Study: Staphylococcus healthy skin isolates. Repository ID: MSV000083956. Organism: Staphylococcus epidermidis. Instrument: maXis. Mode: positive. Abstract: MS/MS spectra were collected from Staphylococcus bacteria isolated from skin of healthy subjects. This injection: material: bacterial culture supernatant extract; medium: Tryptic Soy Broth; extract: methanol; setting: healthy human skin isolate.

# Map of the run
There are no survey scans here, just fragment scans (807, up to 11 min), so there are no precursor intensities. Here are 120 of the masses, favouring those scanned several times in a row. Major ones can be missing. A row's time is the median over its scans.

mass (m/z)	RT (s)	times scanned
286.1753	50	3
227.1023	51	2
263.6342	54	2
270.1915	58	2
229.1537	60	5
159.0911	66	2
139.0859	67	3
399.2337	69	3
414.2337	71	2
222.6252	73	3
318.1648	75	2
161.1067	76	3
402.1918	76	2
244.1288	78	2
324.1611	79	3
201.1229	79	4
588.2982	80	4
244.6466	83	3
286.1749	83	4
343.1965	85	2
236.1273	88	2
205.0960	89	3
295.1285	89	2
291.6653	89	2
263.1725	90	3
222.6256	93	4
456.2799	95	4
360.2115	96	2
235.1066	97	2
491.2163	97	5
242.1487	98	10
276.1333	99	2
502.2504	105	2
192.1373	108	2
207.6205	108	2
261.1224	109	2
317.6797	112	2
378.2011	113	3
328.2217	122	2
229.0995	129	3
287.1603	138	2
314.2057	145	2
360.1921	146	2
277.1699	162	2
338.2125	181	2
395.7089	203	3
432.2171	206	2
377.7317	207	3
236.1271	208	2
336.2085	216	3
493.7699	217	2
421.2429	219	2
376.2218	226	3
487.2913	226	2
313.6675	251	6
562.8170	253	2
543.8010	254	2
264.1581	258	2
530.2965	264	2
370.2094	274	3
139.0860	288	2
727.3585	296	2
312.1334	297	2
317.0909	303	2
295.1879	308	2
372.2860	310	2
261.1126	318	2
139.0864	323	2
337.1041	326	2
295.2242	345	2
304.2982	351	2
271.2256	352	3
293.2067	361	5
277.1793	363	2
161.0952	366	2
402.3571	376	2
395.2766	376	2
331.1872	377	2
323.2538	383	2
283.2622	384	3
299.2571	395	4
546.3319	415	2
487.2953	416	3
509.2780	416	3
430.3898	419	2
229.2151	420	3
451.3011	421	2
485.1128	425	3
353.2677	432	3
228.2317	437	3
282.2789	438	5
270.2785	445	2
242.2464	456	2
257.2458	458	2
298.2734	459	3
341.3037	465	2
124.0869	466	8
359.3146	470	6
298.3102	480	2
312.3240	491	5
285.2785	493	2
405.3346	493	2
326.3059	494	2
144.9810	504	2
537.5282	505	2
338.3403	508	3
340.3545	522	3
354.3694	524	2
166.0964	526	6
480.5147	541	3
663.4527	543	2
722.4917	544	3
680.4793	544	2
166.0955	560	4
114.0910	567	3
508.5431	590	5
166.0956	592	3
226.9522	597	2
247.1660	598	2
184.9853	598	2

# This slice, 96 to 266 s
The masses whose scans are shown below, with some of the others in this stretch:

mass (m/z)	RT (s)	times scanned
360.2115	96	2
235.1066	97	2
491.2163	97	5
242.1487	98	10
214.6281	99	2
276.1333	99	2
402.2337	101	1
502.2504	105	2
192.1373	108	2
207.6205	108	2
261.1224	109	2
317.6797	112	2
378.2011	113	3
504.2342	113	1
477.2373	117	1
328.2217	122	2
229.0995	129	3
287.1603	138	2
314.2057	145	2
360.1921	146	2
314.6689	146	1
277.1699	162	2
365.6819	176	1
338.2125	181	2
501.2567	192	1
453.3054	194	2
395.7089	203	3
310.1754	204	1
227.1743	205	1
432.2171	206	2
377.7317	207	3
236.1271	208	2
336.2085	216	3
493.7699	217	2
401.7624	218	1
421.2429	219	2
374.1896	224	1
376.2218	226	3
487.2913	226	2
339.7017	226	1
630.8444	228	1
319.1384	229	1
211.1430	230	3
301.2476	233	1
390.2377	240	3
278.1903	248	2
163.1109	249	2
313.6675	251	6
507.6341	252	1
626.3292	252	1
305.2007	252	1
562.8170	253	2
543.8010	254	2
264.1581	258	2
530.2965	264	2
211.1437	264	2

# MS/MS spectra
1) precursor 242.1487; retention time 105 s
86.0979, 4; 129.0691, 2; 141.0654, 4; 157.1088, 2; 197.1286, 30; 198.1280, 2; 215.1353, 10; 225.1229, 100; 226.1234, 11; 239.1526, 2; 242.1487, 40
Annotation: [M+H]+ of C11H19N3O3; probably CC(C)CC1NC(=O)C(CCC(N)=O)NC1=O or a near isomer. Class: Carboxylic acids and derivatives.

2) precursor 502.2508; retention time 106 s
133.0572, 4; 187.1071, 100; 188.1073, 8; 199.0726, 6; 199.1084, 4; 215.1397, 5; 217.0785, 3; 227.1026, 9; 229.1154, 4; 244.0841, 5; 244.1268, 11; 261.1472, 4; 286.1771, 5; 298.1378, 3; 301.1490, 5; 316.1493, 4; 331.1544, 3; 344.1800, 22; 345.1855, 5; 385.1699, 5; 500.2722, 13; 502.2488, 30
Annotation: Ranked ion formulas (unconfirmed): C26H36N3O7+ 0.12.

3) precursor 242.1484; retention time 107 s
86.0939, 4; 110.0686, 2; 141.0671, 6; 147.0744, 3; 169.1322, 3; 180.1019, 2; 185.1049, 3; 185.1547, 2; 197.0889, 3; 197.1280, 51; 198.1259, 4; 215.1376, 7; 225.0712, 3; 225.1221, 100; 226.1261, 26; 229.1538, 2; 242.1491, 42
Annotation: [M+H]+ of C11H19N3O3; probably CC(C)CC1NC(=O)C(CCC(N)=O)NC1=O or a near isomer. Class: Carboxylic acids and derivatives.

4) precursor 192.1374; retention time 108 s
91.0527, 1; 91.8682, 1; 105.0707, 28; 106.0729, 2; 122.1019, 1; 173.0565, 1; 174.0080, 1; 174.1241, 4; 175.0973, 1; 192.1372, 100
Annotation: Composition C12H18NO+; not identified further. Class: Benzene and substituted derivatives. A better scan would help confirm this.

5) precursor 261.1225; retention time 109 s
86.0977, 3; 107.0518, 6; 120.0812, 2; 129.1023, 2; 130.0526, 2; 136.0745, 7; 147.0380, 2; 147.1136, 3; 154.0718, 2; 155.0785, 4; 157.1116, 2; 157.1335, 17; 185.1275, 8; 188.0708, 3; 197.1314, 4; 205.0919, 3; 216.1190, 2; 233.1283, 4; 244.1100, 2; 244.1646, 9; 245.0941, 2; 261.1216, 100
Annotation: Composition C14H17N2O3+; not identified further.

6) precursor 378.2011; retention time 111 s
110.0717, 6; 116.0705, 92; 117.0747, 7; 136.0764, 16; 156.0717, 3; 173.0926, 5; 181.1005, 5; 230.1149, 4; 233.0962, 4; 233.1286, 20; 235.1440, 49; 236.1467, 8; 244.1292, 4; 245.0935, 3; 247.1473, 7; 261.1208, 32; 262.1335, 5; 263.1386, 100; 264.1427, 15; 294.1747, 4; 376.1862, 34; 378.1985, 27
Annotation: [M+H]+ of C19H27N3O5; a weak lead is Tyr-Val-Pro, CC(C)C(NC(=O)C(N)Cc1ccc(O)cc1)C(=O)N1CCCC1C(=O)O or something close to it. Class: Carboxylic acids and derivatives.

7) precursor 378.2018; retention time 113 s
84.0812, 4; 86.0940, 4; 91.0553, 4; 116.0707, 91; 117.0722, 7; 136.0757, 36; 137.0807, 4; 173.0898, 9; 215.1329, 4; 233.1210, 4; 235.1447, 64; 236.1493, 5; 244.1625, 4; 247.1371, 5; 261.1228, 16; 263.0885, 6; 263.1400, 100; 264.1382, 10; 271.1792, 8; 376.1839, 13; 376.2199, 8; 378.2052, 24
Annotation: [M+H]+ of C19H27N3O5; probably Tyr-Val-Pro, CC(C)C(NC(=O)C(N)Cc1ccc(O)cc1)C(=O)N1CCCC1C(=O)O or a near isomer. Class: Carboxylic acids and derivatives.

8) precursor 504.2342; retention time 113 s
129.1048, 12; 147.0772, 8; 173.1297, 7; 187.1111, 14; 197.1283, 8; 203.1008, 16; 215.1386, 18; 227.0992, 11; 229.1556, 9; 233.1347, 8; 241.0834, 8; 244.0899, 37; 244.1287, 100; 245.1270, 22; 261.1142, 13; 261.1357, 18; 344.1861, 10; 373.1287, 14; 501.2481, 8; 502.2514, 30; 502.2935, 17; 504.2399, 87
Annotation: Ranked ion formulas (unconfirmed): C25H34N3O8+ 0.09.

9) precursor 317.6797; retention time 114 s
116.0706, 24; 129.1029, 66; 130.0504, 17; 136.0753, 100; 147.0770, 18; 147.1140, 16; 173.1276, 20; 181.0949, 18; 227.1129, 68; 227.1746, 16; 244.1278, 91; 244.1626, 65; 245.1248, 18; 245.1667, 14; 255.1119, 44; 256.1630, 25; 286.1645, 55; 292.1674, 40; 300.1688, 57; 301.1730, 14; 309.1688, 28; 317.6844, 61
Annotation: Small ions: 116.0706 C5H10NO2+.

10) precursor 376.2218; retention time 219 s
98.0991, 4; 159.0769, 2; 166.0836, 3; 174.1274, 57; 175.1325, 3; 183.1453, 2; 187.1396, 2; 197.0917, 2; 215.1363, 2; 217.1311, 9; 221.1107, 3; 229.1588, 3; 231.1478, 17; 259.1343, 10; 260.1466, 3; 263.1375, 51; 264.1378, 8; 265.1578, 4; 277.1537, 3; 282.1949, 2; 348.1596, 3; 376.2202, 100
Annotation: Ion formula probably C20H30N3O4+. Class: Carboxylic acids and derivatives. A better scan would help confirm this.

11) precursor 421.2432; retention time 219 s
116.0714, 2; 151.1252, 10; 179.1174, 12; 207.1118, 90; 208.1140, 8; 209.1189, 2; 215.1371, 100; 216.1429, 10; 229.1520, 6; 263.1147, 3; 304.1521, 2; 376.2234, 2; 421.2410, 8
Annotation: Likely formula C21H32N4O5 ([M+H]+, ion C21H33N4O5+). Class: Carboxylic acids and derivatives.

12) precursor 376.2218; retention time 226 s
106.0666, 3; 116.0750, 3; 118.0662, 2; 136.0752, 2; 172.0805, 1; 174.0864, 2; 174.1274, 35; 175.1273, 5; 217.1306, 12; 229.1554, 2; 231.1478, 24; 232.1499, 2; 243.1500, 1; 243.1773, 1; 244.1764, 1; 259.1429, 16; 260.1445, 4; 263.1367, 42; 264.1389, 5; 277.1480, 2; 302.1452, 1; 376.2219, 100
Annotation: Fragment formulas: 263.1367 C14H19N2O3+, 259.1429 C15H19N2O2+, 231.1478 C14H19N2O+, 174.1274 C12H16N+, 118.0662 C8H8N+, 106.0666 C7H8N+. Ion formula probably C20H30N3O4+. Class: Carboxylic acids and derivatives.

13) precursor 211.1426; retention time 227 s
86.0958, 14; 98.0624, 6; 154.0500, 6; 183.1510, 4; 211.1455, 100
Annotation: Likely formula C11H18N2O2 ([M+H]+, ion C11H19N2O2+). Class: Carboxylic acids and derivatives.
Chance of each structure for C11H18N2O2 [M+H]+: Cyclo(proline-leucine), CC(C)CC1NC(=O)C2CCCN2C1=O 0.36 | CCCCC1NC(=O)C2CCCN2C1=O 0.05 | other 0.59

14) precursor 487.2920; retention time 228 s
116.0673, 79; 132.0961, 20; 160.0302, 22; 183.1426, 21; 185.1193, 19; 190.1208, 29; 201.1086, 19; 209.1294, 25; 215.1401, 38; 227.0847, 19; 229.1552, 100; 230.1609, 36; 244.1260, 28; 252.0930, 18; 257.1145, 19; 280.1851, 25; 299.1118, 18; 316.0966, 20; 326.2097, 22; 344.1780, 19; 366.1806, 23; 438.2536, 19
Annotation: Likely formula C26H38N4O5 ([M+H]+, ion C26H39N4O5+). A better scan would help confirm this.

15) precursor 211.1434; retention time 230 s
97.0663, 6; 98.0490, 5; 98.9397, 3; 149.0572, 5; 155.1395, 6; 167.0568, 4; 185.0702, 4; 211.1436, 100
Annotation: Composition C11H19N2O2+; not identified further. A better scan would help confirm this.

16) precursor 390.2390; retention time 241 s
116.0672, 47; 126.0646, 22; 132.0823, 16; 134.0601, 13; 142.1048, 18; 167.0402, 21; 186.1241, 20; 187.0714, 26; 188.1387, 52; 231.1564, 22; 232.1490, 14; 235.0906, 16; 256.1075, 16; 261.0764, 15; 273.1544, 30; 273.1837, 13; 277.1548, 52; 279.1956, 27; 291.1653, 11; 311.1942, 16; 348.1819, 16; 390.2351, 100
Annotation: Ion formula probably C21H32N3O4+. A better scan would help confirm this.

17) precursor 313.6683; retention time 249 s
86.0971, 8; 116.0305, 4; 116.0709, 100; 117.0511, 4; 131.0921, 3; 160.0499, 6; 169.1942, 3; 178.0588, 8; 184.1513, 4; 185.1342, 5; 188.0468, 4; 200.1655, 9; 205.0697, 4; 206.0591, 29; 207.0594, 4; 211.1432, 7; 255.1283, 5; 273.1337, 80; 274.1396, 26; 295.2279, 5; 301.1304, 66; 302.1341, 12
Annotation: Small ions: 86.0971 C5H12N+.

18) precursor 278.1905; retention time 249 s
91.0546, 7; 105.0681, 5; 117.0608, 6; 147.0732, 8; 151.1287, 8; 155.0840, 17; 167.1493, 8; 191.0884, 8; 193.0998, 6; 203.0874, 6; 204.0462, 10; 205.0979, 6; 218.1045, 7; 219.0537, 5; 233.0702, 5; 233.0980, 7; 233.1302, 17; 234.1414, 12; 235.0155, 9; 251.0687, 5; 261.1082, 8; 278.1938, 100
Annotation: Ranked ion formulas (unconfirmed): C20H24N+ 0.55. If right, neutral C20H23N, [M+H]+.

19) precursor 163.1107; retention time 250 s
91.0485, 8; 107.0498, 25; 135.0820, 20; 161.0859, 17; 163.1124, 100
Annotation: Likely formula C11H14O ([M+H]+, ion C11H15O+).

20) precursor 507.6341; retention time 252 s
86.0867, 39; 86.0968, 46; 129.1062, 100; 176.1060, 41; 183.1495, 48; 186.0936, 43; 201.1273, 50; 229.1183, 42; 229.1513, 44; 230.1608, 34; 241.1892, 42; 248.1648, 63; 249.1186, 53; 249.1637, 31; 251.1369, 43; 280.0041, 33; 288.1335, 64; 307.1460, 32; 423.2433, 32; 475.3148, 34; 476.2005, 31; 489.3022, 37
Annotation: Small ions: 86.0968 C5H12N+.

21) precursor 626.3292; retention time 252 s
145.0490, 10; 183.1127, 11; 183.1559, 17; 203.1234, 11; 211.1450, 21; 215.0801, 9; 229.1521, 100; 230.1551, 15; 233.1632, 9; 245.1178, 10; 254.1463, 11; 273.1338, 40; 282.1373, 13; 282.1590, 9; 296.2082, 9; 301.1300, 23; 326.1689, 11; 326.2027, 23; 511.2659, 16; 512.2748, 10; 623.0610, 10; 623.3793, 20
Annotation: Likely formula C31H43N7O7 ([M+H]+, ion C31H44N7O7+). Class: Carboxylic acids and derivatives. A better scan would help confirm this.

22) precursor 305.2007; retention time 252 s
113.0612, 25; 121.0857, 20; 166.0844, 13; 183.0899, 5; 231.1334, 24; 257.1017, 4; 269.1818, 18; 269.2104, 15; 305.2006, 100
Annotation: Neutral losses: 2 H2O to 269.1818. Small ions: 113.0612 C6H9O2+.

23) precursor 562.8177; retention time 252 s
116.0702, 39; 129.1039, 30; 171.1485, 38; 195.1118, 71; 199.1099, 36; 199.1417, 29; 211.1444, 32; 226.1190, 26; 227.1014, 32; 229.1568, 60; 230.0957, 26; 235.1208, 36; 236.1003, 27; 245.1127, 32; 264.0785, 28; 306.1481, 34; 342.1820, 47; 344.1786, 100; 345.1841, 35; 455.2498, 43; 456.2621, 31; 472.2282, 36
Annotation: Small ions: 129.1039 C6H13N2O+, 116.0702 C5H10NO2+.

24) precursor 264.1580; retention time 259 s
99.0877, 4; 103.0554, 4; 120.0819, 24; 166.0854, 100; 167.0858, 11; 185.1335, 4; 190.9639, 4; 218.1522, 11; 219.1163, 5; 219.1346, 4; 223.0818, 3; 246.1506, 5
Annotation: [M+H]+ of C15H21NO3; best candidate, uncertain: Phe-C6:0, CCCCCC(=O)NC(Cc1ccccc1)C(=O)O. Class: Carboxylic acids and derivatives.
Chance of each structure for C15H21NO3 [M+H]+: Phe-C6:0, CCCCCC(=O)NC(Cc1ccccc1)C(=O)O 0.63 | 2-(4-methylpentanoylamino)-3-phenylpropanoic acid, CC(C)CCC(=O)NC(Cc1ccccc1)C(=O)O 0.07 | other 0.30

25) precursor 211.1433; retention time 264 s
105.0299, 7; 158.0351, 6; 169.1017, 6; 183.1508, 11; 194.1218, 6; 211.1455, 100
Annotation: Likely formula C11H18N2O2 ([M+H]+, ion C11H19N2O2+).

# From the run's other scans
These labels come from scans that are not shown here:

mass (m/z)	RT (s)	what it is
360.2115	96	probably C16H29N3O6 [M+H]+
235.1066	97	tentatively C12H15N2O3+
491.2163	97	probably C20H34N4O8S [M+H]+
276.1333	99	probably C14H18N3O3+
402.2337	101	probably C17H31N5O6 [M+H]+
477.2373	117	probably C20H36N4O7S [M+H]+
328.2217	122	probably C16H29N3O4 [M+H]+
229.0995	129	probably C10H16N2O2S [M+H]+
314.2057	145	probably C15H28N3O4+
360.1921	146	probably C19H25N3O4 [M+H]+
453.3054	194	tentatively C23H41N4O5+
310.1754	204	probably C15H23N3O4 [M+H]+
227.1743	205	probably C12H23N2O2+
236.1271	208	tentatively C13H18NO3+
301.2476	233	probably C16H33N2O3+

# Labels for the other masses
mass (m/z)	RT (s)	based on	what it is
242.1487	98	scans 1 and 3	likely CC(C)CC1NC(=O)C(CCC(N)=O)NC1=O or an isomer, C11H19N3O3 [M+H]+
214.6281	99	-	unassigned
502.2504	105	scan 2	unassigned
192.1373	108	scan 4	probably C12H18NO+
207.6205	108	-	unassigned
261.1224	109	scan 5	probably C14H17N2O3+
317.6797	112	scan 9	unassigned
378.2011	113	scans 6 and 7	likely Tyr-Val-Pro or an isomer, C19H27N3O5 [M+H]+
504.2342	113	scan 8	unassigned
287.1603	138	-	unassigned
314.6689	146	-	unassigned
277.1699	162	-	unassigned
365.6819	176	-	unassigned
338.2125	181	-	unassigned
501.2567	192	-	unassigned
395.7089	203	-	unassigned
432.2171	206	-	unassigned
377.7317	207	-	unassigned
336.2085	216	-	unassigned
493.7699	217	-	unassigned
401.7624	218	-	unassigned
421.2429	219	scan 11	probably C21H32N4O5 [M+H]+
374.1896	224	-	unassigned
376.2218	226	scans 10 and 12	tentatively C20H30N3O4+
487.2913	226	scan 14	probably C26H38N4O5 [M+H]+
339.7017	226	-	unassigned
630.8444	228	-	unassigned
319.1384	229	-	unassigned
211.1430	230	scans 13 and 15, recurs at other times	probably C11H18N2O2 [M+H]+ (perhaps background, or a peak's tail)
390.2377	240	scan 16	tentatively C21H32N3O4+
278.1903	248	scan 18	unassigned
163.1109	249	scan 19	probably C11H14O [M+H]+
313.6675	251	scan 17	unassigned
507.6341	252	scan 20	unassigned
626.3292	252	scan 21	probably C31H43N7O7 [M+H]+
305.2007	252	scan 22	unassigned
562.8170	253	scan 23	unassigned
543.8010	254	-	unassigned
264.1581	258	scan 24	tentatively Phe-C6:0, C15H21NO3 [M+H]+
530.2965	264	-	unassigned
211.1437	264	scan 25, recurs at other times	probably C11H18N2O2 [M+H]+ (perhaps background, or a peak's tail)